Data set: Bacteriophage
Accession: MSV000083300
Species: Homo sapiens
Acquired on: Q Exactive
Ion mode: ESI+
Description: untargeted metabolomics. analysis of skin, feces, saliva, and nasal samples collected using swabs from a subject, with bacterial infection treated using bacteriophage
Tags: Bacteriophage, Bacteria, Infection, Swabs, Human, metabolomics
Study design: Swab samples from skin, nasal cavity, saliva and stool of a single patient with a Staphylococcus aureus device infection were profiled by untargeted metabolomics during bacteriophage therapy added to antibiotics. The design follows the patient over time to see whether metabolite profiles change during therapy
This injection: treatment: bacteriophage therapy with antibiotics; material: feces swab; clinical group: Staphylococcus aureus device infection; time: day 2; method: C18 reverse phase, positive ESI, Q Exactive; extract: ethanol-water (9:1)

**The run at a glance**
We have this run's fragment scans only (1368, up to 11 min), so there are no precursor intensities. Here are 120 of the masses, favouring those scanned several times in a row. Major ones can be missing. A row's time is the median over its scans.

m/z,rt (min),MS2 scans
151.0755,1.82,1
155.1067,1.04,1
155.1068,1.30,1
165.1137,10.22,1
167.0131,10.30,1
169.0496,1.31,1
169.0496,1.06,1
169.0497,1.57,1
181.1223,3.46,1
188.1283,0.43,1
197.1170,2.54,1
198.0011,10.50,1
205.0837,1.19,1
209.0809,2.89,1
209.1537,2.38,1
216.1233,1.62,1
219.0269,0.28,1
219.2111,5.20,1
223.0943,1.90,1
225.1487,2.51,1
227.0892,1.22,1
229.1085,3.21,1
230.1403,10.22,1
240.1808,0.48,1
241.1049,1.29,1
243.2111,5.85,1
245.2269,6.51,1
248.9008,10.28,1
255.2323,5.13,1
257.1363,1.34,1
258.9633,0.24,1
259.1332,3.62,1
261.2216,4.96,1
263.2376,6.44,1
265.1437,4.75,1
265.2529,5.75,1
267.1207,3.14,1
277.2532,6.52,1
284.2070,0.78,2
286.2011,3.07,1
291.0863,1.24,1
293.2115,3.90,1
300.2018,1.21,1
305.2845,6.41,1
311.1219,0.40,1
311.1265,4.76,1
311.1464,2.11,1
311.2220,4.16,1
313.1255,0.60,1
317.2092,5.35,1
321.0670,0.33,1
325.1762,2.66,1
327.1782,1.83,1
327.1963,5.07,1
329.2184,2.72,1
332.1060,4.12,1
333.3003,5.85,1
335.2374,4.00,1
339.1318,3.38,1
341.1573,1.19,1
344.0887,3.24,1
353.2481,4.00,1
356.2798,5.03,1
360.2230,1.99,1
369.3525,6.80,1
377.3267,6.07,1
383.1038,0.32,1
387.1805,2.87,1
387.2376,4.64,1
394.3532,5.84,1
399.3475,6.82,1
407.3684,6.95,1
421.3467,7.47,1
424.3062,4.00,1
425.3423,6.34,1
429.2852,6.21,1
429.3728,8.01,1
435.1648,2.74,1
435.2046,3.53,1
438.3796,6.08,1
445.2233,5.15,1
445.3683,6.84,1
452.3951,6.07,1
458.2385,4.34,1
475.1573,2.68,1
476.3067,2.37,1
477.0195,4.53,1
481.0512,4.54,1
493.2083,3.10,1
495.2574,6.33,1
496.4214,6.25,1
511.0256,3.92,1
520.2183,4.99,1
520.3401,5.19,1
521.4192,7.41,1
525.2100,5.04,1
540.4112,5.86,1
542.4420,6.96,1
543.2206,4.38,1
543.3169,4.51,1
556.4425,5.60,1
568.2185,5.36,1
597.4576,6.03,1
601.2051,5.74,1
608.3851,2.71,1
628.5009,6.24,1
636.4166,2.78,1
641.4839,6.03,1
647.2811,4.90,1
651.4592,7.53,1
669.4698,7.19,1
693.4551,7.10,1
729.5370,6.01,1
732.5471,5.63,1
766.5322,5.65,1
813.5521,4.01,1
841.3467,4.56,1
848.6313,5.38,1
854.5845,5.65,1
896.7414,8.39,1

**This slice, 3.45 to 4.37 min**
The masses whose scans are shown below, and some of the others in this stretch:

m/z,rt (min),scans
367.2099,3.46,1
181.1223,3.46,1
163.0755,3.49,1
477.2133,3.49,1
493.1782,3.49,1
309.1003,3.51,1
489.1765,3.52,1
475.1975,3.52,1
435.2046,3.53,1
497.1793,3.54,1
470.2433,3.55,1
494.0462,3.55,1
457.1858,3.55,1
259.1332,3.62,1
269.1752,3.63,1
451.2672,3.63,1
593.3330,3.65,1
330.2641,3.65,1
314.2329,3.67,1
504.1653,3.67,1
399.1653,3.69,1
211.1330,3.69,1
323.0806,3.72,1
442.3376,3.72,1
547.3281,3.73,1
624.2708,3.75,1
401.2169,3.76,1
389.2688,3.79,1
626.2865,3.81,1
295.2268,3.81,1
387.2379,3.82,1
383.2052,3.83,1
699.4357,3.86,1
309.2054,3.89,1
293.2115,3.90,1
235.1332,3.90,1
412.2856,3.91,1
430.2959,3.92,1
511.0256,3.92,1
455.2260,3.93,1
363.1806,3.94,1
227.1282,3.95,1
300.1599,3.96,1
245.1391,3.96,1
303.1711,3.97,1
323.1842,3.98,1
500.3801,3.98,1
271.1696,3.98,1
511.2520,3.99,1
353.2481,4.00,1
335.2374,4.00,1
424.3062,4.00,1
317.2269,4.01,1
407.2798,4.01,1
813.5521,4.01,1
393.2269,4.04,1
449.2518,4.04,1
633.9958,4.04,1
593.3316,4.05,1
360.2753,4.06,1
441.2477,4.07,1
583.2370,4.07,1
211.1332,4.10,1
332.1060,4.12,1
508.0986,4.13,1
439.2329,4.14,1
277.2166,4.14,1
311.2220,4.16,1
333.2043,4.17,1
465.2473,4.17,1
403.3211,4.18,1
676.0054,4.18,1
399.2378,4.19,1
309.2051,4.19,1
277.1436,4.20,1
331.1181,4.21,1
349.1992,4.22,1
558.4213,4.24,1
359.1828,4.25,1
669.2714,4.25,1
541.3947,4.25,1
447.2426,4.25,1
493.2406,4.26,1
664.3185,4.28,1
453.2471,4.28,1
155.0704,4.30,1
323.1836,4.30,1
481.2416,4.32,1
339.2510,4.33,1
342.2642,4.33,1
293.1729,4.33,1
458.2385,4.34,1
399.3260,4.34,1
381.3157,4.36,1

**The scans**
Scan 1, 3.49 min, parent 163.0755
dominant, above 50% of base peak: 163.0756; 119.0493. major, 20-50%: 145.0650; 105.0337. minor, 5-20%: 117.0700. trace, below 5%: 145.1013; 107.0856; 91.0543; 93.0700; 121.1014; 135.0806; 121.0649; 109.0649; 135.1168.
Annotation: Ion formula C10H11O2+; adduct and structure open.
Annotated peaks:
  91.0543 = C7H7+ loss of C3H4O2
  93.0700 = C7H9+ loss of C3H2O2
  105.0337 = C7H5O+ loss of C3H6O
  107.0856 = C8H11+ loss of C2O2
  117.0700 = C9H9+ loss of CH2O2
  119.0493 = C8H7O+ loss of C2H4O
  145.0650 = C10H9O+ loss of H2O
  163.0756 = C10H11O2+ (precursor)

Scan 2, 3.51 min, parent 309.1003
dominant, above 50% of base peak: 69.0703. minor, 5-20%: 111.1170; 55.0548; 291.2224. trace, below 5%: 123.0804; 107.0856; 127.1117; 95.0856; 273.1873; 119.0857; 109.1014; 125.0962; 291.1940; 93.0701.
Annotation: Ranked ion formulas (unconfirmed): C12H21O7S+, score 0.71. Top candidate: [M+H]+ of C12H20O7S. If C12H21O7S+: peaks explained: 111.1170 C8H15+, 69.0703 C5H9+, 55.0548 C4H7+.

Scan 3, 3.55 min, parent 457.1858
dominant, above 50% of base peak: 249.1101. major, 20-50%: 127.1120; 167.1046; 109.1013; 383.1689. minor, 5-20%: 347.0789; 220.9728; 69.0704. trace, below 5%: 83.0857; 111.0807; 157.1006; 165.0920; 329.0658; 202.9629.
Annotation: By mass alone: 127.1120 C8H15O+, 109.1013 C8H13+, 69.0704 C5H9+.

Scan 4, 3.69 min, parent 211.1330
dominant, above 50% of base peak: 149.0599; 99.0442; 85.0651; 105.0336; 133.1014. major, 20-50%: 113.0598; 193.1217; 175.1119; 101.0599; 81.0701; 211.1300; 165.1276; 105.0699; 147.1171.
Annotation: Ion formula C12H19O3+; adduct and structure open.
Annotated peaks:
  81.0701 = C6H9+
  85.0651 = C5H9O+
  99.0442 = C5H7O2+
  101.0599 = C5H9O2+
  105.0336 = C7H5O+
  105.0699 = C8H9+
  113.0598 = C6H9O2+ loss of C6H10O
  133.1014 = C10H13+ loss of C2H6O3
  147.1171 = C11H15+ loss of CH2O2 + H2O
  149.0599 = C9H9O2+
  165.1276 = C11H17O+ loss of CH2O2
  175.1119 = C12H15O+ loss of 2 H2O
  193.1217 = C12H17O2+ loss of H2O

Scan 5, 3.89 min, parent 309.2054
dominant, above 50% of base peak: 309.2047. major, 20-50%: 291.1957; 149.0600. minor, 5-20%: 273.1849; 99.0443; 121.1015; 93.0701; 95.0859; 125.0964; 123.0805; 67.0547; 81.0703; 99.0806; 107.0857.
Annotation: Best ion formula, uncertain: C18H29O4+.
Annotated peaks:
  67.0547 = C5H7+
  81.0703 = C6H9+
  93.0701 = C7H9+
  95.0859 = C7H11+
  99.0443 = C5H7O2+
  99.0806 = C6H11O+
  107.0857 = C8H11+
  121.1015 = C9H13+
  123.0805 = C8H11O+
  125.0964 = C8H13O+
  149.0600 = C9H9O2+
  273.1849 = C18H25O2+ loss of 2 H2O
  291.1957 = C18H27O3+ loss of H2O
  309.2047 = C18H29O4+ (precursor)

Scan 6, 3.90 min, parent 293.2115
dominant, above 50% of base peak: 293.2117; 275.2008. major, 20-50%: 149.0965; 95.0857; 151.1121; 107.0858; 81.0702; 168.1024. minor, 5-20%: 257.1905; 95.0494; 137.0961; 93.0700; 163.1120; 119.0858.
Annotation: Ion formula C18H29O3+; adduct and structure open. Class: Fatty Acyls.
Annotated peaks:
  81.0702 = C6H9+
  93.0700 = C7H9+
  95.0494 = C6H7O+
  95.0857 = C7H11+
  107.0858 = C8H11+
  119.0858 = C9H11+
  137.0961 = C9H13O+
  149.0965 = C10H13O+
  151.1121 = C10H15O+
  163.1120 = C11H15O+
  257.1905 = C18H25O+ loss of 2 H2O
  275.2008 = C18H27O2+ loss of H2O
  293.2117 = C18H29O3+ (precursor)

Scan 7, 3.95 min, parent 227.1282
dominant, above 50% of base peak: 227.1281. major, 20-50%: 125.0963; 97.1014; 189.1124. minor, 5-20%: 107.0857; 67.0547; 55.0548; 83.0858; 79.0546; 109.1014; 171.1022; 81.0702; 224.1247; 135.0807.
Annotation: Ion formula C12H19O4+; adduct and structure open. Possibly formed in the source.
Annotated peaks:
  55.0548 = C4H7+
  67.0547 = C5H7+
  79.0546 = C6H7+
  81.0702 = C6H9+
  83.0858 = C6H11+
  97.1014 = C7H13+
  107.0857 = C8H11+
  109.1014 = C8H13+
  125.0963 = C8H13O+
  135.0807 = C9H11O+ loss of C3H8O3
  171.1022 = C9H15O3+ loss of C3H4O
  189.1124 = C9H17O4+ loss of C3H2
  227.1281 = C12H19O4+ (precursor)

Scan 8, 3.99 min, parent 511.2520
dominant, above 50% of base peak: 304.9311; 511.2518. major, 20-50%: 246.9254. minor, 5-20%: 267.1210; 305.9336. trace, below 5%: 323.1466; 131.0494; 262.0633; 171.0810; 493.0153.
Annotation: Best ion formula, uncertain: C24H40NaO10+. This scan alone may not settle the call. Much of the strong signal is not assigned to this ion.

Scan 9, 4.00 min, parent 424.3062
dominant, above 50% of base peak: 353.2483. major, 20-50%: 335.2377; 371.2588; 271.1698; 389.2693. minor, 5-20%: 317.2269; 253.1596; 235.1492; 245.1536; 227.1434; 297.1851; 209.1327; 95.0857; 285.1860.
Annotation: Tentatively 7-Ketodeoxycholic acid, CC(CCC(=O)O)C1CCC2C3C(=O)CC4CC(O)CCC4(C)C3CC(O)C12C (C24H38O5, [M+NH4]+). Class: Steroids and steroid derivatives.
Structure candidates for C24H38O5 [M+NH4]+, most likely first:
  7-Ketodeoxycholic acid, CC(CCC(=O)O)C1CCC2C3C(=O)CC4CC(O)CCC4(C)C3CC(O)C12C 0.66
  none of these 0.34
Annotated peaks:
  95.0857 = C7H11+
  209.1327 = C16H17+
  227.1434 = C16H19O+
  335.2377 = C24H31O+
  353.2483 = C24H33O2+
  371.2588 = C24H35O3+ loss of 2 H2O + NH3
  389.2693 = C24H37O4+ loss of H2O + NH3

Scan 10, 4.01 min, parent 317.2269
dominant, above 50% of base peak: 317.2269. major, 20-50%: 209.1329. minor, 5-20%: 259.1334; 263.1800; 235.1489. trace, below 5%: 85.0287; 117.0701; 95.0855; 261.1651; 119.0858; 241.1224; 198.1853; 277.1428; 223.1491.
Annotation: Best ion formula, uncertain: C24H29+. Possibly formed in the source.
Annotated peaks:
  95.0855 = C7H11+
  117.0701 = C9H9+
  119.0858 = C9H11+
  209.1329 = C16H17+
  223.1491 = C17H19+ loss of C7H10
  235.1489 = C18H19+ loss of C6H10
  261.1651 = C20H21+ loss of C4H8
  263.1800 = C20H23+ loss of C4H6
  317.2269 = C24H29+ (precursor)

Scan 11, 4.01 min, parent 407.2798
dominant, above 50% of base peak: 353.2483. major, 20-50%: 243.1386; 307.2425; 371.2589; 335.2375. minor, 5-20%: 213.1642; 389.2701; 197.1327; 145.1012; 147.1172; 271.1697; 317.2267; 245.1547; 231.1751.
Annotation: Comes out with scan 9, and together they fit one molecule, C24H38O5, as [M+NH4]+ there and [M+H]+ here. Without that clue: 3-alpha-7-beta-12-keto, C24H38O5, [M+H]+, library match (level 2). SMILES CC(CCC(=O)O)C1CCC2C3C(O)CC4CC(O)CCC4(C)C3CC(=O)C12C. Class: Steroids and steroid derivatives.
Annotated peaks:
  145.1012 = C11H13+
  147.1172 = C11H15+
  197.1327 = C15H17+
  213.1642 = C16H21+
  231.1751 = C16H23O+
  245.1547 = C16H21O2+
  307.2425 = C23H31+
  317.2267 = C24H29+
  335.2375 = C24H31O+
  353.2483 = C24H33O2+ loss of 3 H2O
  371.2589 = C24H35O3+ loss of 2 H2O
  389.2701 = C24H37O4+ loss of H2O

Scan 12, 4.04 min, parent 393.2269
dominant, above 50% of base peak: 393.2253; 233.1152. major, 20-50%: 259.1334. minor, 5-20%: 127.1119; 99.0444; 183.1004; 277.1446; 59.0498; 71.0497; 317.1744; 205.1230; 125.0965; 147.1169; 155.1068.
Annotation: Best ion formula, uncertain: C20H34NaO6+.
Annotated peaks:
  59.0498 = C3H7O+
  71.0497 = C4H7O+
  99.0444 = C5H7O2+
  125.0965 = C8H13O+
  127.1119 = C8H15O+
  147.1169 = C11H15+
  155.1068 = C9H15O2+
  183.1004 = C8H16NaO3+
  205.1230 = C13H17O2+
  233.1152 = C12H18NaO3+
  393.2253 = C20H34NaO6+ (precursor)

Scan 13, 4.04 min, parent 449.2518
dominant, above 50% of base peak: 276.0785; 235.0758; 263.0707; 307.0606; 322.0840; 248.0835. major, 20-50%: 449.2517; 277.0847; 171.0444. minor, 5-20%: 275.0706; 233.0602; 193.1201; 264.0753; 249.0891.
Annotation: Best ion formula, uncertain: C23H38NaO7+. This scan alone may not settle the call. Much of the strong signal is not assigned to this ion.

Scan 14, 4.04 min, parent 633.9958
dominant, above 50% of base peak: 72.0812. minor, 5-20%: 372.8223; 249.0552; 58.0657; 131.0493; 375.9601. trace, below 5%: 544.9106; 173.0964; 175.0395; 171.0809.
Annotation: By mass alone: 72.0812 C4H10N+, 58.0657 C3H8N+.

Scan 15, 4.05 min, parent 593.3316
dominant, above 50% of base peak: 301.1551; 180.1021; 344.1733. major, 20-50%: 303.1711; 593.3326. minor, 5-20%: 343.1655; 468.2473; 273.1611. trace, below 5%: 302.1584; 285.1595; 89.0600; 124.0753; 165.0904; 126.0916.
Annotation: Tentatively Urobilinogen, CCC1=C(C)C(Cc2[nH]c(Cc3[nH]c(CC4NC(=O)C(C)=C4CC)c(C)c3CCC(=O)O)c(CCC(=O)O)c2C)NC1=O (C33H44N4O6, [M+H]+). Class: Tetrapyrroles and derivatives.
Structure candidates for C33H44N4O6 [M+H]+, most likely first:
  Urobilinogen, CCC1=C(C)C(Cc2[nH]c(Cc3[nH]c(CC4NC(=O)C(C)=C4CC)c(C)c3CCC(=O)O)c(CCC(=O)O)c2C)NC1=O 0.56
  CCC=C(C)C(Cc1[nH]c(C=C2N=C(CC3NC(=O)C(C)=C3CC)C(C)=C2CCC(=O)O)c(CCC(=O)O)c1C)NC=O 0.05
  none of these 0.39
Annotated peaks:
  180.1021 = C10H14NO2+
  273.1611 = C16H21N2O2+
  301.1551 = C17H21N2O3+
  303.1711 = C17H23N2O3+
  343.1655 = C19H23N2O4+
  344.1733 = C19H24N2O4+•
  593.3326 = C33H45N4O6+ (precursor)

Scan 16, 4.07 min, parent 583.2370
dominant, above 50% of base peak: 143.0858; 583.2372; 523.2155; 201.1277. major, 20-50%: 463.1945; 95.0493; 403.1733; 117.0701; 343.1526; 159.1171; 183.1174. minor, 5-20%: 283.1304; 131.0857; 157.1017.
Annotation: Best ion formula, uncertain: C26H40NaO13+.
Annotated peaks:
  95.0493 = C6H7O+
  117.0701 = C9H9+
  131.0857 = C10H11+
  143.0858 = C11H11+
  157.1017 = C12H13+
  159.1171 = C12H15+
  183.1174 = C14H15+
  201.1277 = C14H17O+
  283.1304 = C16H20NaO3+
  343.1526 = C18H24NaO5+
  403.1733 = C20H28NaO7+
  463.1945 = C22H32NaO9+
  523.2155 = C24H36NaO11+ loss of C2H4O2
  583.2372 = C26H40NaO13+ (precursor)

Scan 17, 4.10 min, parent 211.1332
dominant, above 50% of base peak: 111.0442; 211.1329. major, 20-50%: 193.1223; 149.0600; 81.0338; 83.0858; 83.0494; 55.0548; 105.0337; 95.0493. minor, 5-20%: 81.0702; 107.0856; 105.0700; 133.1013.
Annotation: Ion formula C12H19O3+; adduct and structure open.
Annotated peaks:
  55.0548 = C4H7+
  81.0338 = C5H5O+
  81.0702 = C6H9+
  83.0494 = C5H7O+
  83.0858 = C6H11+
  95.0493 = C6H7O+
  105.0337 = C7H5O+
  105.0700 = C8H9+
  107.0856 = C8H11+
  111.0442 = C6H7O2+
  133.1013 = C10H13+ loss of C2H6O3
  149.0600 = C9H9O2+
  193.1223 = C12H17O2+ loss of H2O
  211.1329 = C12H19O3+ (precursor)

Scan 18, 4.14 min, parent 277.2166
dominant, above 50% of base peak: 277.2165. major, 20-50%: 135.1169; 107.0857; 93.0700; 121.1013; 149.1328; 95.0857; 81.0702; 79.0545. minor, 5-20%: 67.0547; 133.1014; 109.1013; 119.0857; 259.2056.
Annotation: Ion formula C18H29O2+; adduct and structure open.
Annotated peaks:
  67.0547 = C5H7+
  79.0545 = C6H7+
  81.0702 = C6H9+
  93.0700 = C7H9+
  95.0857 = C7H11+
  107.0857 = C8H11+
  109.1013 = C8H13+
  119.0857 = C9H11+
  121.1013 = C9H13+
  133.1014 = C10H13+
  135.1169 = C10H15+
  149.1328 = C11H17+
  259.2056 = C18H27O+ loss of H2O
  277.2165 = C18H29O2+ (precursor)

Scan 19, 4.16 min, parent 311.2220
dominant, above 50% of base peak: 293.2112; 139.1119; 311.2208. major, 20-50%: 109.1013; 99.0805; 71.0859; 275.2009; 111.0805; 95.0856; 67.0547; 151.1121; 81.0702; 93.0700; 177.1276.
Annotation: Ion formula C18H31O4+; adduct and structure open.
Annotated peaks:
  67.0547 = C5H7+
  71.0859 = C5H11+
  81.0702 = C6H9+
  93.0700 = C7H9+
  95.0856 = C7H11+
  99.0805 = C6H11O+
  109.1013 = C8H13+
  111.0805 = C7H11O+
  139.1119 = C9H15O+
  151.1121 = C10H15O+
  177.1276 = C12H17O+
  275.2009 = C18H27O2+ loss of 2 H2O
  293.2112 = C18H29O3+ loss of H2O
  311.2208 = C18H31O4+ (precursor)

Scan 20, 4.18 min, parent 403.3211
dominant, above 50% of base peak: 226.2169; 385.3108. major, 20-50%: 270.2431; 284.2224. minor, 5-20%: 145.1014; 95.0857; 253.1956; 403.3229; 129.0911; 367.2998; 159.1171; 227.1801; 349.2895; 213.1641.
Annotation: Ion formula C26H43O3+; adduct and structure open. Much of the strong signal is not assigned to this ion.

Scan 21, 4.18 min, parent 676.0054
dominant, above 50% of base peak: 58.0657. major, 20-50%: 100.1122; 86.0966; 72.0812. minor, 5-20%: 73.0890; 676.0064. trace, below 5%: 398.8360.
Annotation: By mass alone: 100.1122 C6H14N+, 86.0966 C5H12N+, 72.0812 C4H10N+, 58.0657 C3H8N+. Commonly read as 86.0966 (leucine or isoleucine immonium), though other structures fit.

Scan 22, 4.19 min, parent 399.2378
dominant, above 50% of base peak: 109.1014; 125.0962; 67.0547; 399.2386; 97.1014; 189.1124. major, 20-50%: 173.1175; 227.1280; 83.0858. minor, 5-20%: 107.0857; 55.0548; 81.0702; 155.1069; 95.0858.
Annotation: Likely formula C21H34O7 ([M+H]+, ion C21H35O7+).
Annotated peaks:
  55.0548 = C4H7+
  67.0547 = C5H7+
  81.0702 = C6H9+
  83.0858 = C6H11+
  95.0858 = C7H11+
  97.1014 = C7H13+
  107.0857 = C8H11+
  109.1014 = C8H13+
  125.0962 = C8H13O+
  155.1069 = C9H15O2+
  173.1175 = C9H17O3+
  189.1124 = C9H17O4+
  227.1280 = C12H19O4+
  399.2386 = C21H35O7+ (precursor)

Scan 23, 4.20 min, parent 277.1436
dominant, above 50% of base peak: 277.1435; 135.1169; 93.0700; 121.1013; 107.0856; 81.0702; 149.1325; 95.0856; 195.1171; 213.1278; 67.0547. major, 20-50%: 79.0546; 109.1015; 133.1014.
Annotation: Best ion formula, uncertain: C16H21O4+.
Annotated peaks:
  67.0547 = C5H7+
  79.0546 = C6H7+
  81.0702 = C6H9+
  93.0700 = C7H9+
  95.0856 = C7H11+
  107.0856 = C8H11+
  109.1015 = C8H13+
  121.1013 = C9H13+
  133.1014 = C10H13+
  135.1169 = C10H15+
  149.1325 = C11H17+
  195.1171 = C15H15+
  213.1278 = C15H17O+ loss of CH2O2 + H2O
  277.1435 = C16H21O4+ (precursor)

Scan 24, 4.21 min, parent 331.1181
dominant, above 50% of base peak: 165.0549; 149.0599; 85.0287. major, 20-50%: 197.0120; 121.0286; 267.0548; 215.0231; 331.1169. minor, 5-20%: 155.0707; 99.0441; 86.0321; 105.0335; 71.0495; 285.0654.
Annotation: Best ion formula, uncertain: C18H19O6+. This scan alone may not settle the call.
Annotated peaks:
  71.0495 = C4H7O+
  85.0287 = C4H5O2+
  99.0441 = C5H7O2+
  105.0335 = C7H5O+
  121.0286 = C7H5O2+
  149.0599 = C9H9O2+
  155.0707 = C8H11O3+
  165.0549 = C9H9O3+
  331.1169 = C18H19O6+ (precursor)

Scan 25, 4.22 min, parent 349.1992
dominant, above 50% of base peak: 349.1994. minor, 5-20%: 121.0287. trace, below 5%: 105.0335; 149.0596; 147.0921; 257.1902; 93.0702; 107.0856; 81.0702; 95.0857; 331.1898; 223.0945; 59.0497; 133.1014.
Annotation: Best ion formula, uncertain: C18H30NaO5+.
Annotated peaks:
  59.0497 = C3H7O+
  81.0702 = C6H9+
  93.0702 = C7H9+
  95.0857 = C7H11+
  105.0335 = C7H5O+
  107.0856 = C8H11+
  121.0287 = C7H5O2+
  133.1014 = C10H13+
  149.0596 = C9H9O2+
  223.0945 = C10H16NaO4+
  257.1902 = C18H25O+
  331.1898 = C18H28NaO4+ loss of H2O
  349.1994 = C18H30NaO5+ (precursor)

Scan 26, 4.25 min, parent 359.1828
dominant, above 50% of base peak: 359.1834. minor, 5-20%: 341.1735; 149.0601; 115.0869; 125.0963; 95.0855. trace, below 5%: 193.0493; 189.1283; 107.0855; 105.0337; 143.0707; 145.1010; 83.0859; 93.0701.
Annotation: Likely formula C19H28O5 ([M+Na]+, ion C19H28NaO5+).
Annotated peaks:
  83.0859 = C6H11+
  93.0701 = C7H9+
  95.0855 = C7H11+
  105.0337 = C7H5O+
  107.0855 = C8H11+
  125.0963 = C8H13O+
  143.0707 = C7H11O3+
  145.1010 = C11H13+
  149.0601 = C9H9O2+
  189.1283 = C13H17O+
  193.0493 = C10H9O4+
  341.1735 = C19H26NaO4+ loss of H2O
  359.1834 = C19H28NaO5+ (precursor)

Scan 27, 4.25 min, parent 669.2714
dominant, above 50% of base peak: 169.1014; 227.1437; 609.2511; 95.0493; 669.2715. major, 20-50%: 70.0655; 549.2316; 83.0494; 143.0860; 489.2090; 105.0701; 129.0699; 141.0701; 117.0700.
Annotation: Ranked ion formulas (unconfirmed): C40H37N4O6+, score 0.10. Mass differences fit C2H4O2 to 609.2511, C6H12O6 to 489.2090. By mass alone: 169.1014 C13H13+, 143.0860 C11H11+, 141.0701 C11H9+, 129.0699 C10H9+, 117.0700 C9H9+, 105.0701 C8H9+, 95.0493 C6H7O+, 83.0494 C5H7O+, 70.0655 C4H8N+. Commonly read as 70.0655 (proline immonium), though other structures fit.

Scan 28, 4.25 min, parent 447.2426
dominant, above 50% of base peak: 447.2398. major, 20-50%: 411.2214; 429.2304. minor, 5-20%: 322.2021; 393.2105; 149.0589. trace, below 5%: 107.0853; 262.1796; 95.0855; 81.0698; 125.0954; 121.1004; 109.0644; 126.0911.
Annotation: Mass differences fit 2 H2O to 411.2214, 3 H2O to 393.2105. By mass alone: 107.0853 C8H11+, 95.0855 C7H11+, 81.0698 C6H9+.

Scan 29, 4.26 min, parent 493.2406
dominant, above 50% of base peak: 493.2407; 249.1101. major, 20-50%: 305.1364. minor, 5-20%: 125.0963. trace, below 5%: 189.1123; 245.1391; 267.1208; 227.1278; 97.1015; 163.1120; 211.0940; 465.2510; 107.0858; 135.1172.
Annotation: Likely formula C24H38O9 ([M+Na]+, ion C24H38NaO9+).
Annotated peaks:
  97.1015 = C7H13+
  125.0963 = C8H13O+
  163.1120 = C11H15O+
  189.1123 = C9H17O4+
  227.1278 = C12H19O4+
  245.1391 = C12H21O5+
  249.1101 = C12H18NaO4+
  267.1208 = C12H20NaO5+
  305.1364 = C15H22NaO5+
  493.2407 = C24H38NaO9+ (precursor)

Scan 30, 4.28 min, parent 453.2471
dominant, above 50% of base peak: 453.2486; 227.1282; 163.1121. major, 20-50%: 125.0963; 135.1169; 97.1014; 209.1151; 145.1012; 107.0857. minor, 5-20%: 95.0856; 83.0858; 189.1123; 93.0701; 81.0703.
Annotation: Possibly a dimer of the ion at 227.1282. Ranked ion formulas (unconfirmed): C24H37O8+, score 0.14; C22H38NaO8+, score 0.13. By mass alone: 163.1121 C11H15O+, 145.1012 C11H13+, 135.1169 C10H15+, 125.0963 C8H13O+, 107.0857 C8H11+, 97.1014 C7H13+, 95.0856 C7H11+, 93.0701 C7H9+, 83.0858 C6H11+, 81.0703 C6H9+.

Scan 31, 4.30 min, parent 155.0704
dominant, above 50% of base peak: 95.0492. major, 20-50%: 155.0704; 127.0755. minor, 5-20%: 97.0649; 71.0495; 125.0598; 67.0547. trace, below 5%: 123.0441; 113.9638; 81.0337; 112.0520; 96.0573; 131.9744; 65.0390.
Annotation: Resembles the [M+H]+ spectrum of 3,4-Dimethoxy-5-hydroxybenzaldehyde (COc1cc(C=O)cc(O)c1OC, m/z 183.0652); the precursor differs by -CO. (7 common, 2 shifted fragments) Likely C8H10O3, observed as [M+H]+. Treat the relationship as a lead only.
Annotated peaks:
  65.0390 = C5H5+ loss of C3H6O3
  67.0547 = C5H7+ loss of C3H4O3
  95.0492 = C6H7O+ loss of C2H4O2
  123.0441 = C7H7O2+ loss of CH4O
  127.0755 = C7H11O2+ loss of CO
  155.0704 = C8H11O3+ (precursor)

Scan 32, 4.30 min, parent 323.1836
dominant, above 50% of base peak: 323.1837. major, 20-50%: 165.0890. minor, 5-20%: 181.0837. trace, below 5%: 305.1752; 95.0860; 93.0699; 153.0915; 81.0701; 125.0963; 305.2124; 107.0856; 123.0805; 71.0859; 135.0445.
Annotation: Ranked ion formulas (unconfirmed): C16H28NaO5+, score 0.35. By mass alone: 153.0915 C9H13O2+, 125.0963 C8H13O+, 123.0805 C8H11O+, 107.0856 C8H11+, 95.0860 C7H11+, 93.0699 C7H9+, 81.0701 C6H9+, 71.0859 C5H11+.

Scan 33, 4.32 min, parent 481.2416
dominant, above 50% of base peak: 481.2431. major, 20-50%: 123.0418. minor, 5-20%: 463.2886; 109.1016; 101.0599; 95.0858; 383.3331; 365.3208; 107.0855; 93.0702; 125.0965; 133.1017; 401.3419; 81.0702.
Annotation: By mass alone: 133.1017 C10H13+, 125.0965 C8H13O+, 109.1016 C8H13+, 107.0855 C8H11+, 101.0599 C5H9O2+, 95.0858 C7H11+, 93.0702 C7H9+, 81.0702 C6H9+.

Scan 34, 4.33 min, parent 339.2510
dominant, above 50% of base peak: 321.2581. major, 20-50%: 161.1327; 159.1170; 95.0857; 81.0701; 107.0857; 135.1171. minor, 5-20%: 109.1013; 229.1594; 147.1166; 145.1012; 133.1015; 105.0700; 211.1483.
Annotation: Best ion formula, uncertain: C18H36NaO4+. The call may need more than this one scan.
Structure candidates for C18H36O4 [M+Na]+, most likely first:
  9,10-Dihydroxystearic acid, CCCCCCCCC(O)C(O)CCCCCCCC(=O)O 0.13
  none of these 0.87
Annotated peaks:
  81.0701 = C6H9+
  95.0857 = C7H11+
  105.0700 = C8H9+
  107.0857 = C8H11+
  109.1013 = C8H13+
  133.1015 = C10H13+
  135.1171 = C10H15+
  145.1012 = C11H13+
  147.1166 = C11H15+
  159.1170 = C12H15+
  161.1327 = C12H17+

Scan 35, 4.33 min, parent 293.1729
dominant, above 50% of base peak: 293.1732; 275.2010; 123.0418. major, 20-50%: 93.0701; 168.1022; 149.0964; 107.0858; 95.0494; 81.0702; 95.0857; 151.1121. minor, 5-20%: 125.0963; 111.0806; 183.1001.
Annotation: Best ion formula, uncertain: C15H26NaO4+. The call may need more than this one scan.
Annotated peaks:
  81.0702 = C6H9+
  93.0701 = C7H9+
  95.0494 = C6H7O+
  95.0857 = C7H11+
  107.0858 = C8H11+
  111.0806 = C7H11O+
  123.0418 = C5H8NaO2+
  125.0963 = C8H13O+
  149.0964 = C10H13O+
  151.1121 = C10H15O+
  183.1001 = C8H16NaO3+
  293.1732 = C15H26NaO4+ (precursor)

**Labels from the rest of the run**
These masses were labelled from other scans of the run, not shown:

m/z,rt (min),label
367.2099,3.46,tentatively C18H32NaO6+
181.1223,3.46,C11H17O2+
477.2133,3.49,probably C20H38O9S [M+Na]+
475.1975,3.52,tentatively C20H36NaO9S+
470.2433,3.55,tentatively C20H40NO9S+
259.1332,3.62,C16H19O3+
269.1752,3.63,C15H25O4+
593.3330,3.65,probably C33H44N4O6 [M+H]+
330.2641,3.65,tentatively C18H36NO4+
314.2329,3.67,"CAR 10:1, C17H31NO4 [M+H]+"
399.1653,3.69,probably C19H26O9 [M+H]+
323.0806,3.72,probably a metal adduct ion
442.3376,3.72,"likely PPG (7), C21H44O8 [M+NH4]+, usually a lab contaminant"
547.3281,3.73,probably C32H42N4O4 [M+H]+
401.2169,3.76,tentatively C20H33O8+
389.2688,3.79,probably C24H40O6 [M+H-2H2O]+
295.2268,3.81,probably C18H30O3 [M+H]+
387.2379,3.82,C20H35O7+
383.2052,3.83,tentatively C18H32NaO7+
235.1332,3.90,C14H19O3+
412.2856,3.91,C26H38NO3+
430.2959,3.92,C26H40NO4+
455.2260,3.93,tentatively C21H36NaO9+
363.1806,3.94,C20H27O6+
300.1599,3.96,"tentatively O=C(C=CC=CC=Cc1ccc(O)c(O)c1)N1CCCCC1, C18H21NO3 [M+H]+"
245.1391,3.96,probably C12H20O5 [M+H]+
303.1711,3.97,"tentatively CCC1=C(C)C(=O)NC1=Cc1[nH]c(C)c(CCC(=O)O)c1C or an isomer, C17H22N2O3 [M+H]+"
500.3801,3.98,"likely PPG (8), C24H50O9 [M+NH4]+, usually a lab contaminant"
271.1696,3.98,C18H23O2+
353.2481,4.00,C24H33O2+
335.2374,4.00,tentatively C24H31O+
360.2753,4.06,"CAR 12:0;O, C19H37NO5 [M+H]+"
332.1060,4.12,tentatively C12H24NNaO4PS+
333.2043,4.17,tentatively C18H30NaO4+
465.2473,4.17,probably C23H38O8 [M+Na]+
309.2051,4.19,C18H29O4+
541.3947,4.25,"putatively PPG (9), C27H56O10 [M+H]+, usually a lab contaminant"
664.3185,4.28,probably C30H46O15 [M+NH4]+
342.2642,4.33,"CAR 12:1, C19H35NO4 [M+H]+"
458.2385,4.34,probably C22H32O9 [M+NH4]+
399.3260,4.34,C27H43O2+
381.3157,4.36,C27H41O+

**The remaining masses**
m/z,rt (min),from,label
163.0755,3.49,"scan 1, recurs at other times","C10H11O2+ (perhaps background, or a peak's tail)"
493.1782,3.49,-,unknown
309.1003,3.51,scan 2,unknown
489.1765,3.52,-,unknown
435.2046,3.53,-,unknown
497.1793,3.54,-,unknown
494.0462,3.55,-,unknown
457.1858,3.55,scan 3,unknown
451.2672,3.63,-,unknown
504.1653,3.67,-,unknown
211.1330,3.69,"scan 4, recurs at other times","C12H19O3+ (perhaps background, or a peak's tail)"
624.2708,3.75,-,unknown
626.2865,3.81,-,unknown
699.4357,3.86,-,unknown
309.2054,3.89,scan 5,tentatively C18H29O4+
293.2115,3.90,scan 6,C18H29O3+
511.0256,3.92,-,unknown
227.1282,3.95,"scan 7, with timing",probably [M+H-H2O]+ of the molecule that gives 245.1391 (C12H20O5)
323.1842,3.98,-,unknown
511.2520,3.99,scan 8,tentatively C24H40NaO10+ (the spectrum may be mixed)
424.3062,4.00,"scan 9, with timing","tentatively 7-Ketodeoxycholic acid, C24H38O5 [M+NH4]+, though it may just be [M+NH4]+ of the molecule that gives 407.2798 (putatively 3-alpha-7-beta-12-keto)"
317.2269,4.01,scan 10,tentatively C24H29+
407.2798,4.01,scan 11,"putatively 3-alpha-7-beta-12-keto, C24H38O5 [M+H]+"
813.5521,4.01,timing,probably [2M+H]+ of the molecule that gives 407.2798 (putatively 3-alpha-7-beta-12-keto)
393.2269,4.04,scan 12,tentatively C20H34NaO6+
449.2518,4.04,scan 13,tentatively C23H38NaO7+ (the spectrum may be mixed)
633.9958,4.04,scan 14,unknown
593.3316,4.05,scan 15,"tentatively Urobilinogen, C33H44N4O6 [M+H]+"
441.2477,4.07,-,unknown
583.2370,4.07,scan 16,tentatively C26H40NaO13+
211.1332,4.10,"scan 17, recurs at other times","C12H19O3+ (perhaps background, or a peak's tail)"
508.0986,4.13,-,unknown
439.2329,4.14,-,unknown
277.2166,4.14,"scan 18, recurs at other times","C18H29O2+ (perhaps background, or a peak's tail)"
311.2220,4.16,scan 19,C18H31O4+
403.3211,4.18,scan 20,probably C26H43O3+ (the spectrum may be mixed)
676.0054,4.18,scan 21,unknown
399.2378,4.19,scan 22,probably C21H34O7 [M+H]+
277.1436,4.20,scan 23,tentatively C16H21O4+
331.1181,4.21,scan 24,tentatively C18H19O6+
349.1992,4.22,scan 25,tentatively C18H30NaO5+
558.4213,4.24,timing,"probably [M+NH4]+ of the molecule that gives 541.3947 (putatively PPG (9)), usually a lab contaminant"
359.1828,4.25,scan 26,probably C19H28O5 [M+Na]+
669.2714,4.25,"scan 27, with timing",probably [M+Na]+ of the molecule that gives 664.3185 (C30H46O15)
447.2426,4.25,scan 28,unknown
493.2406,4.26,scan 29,probably C24H38O9 [M+Na]+
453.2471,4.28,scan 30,unknown
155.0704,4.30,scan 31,probably C8H10O3 [M+H]+
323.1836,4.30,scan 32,unknown
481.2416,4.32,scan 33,unknown
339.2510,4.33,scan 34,tentatively C18H36NaO4+
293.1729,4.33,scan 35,tentatively C15H26NaO4+

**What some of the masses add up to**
- At 3.96 min, 2 masses probably come from one molecule, C12H20O5: 245.1391 [M+H]+ and 227.1282 [M+H-H2O]+.
- At 4.01 min, 2 masses probably come from one molecule, putatively 3-alpha-7-beta-12-keto (C24H38O5): 407.2798 [M+H]+ and 813.5521 [2M+H]+.
- At 4.25 min, 2 masses probably come from one molecule, putatively PPG (9) (C27H56O10), usually a lab contaminant: 541.3947 [M+H]+ and 558.4213 [M+NH4]+.
- At 4.28 min, 2 masses probably come from one molecule, C30H46O15: 664.3185 [M+NH4]+ and 669.2714 [M+Na]+.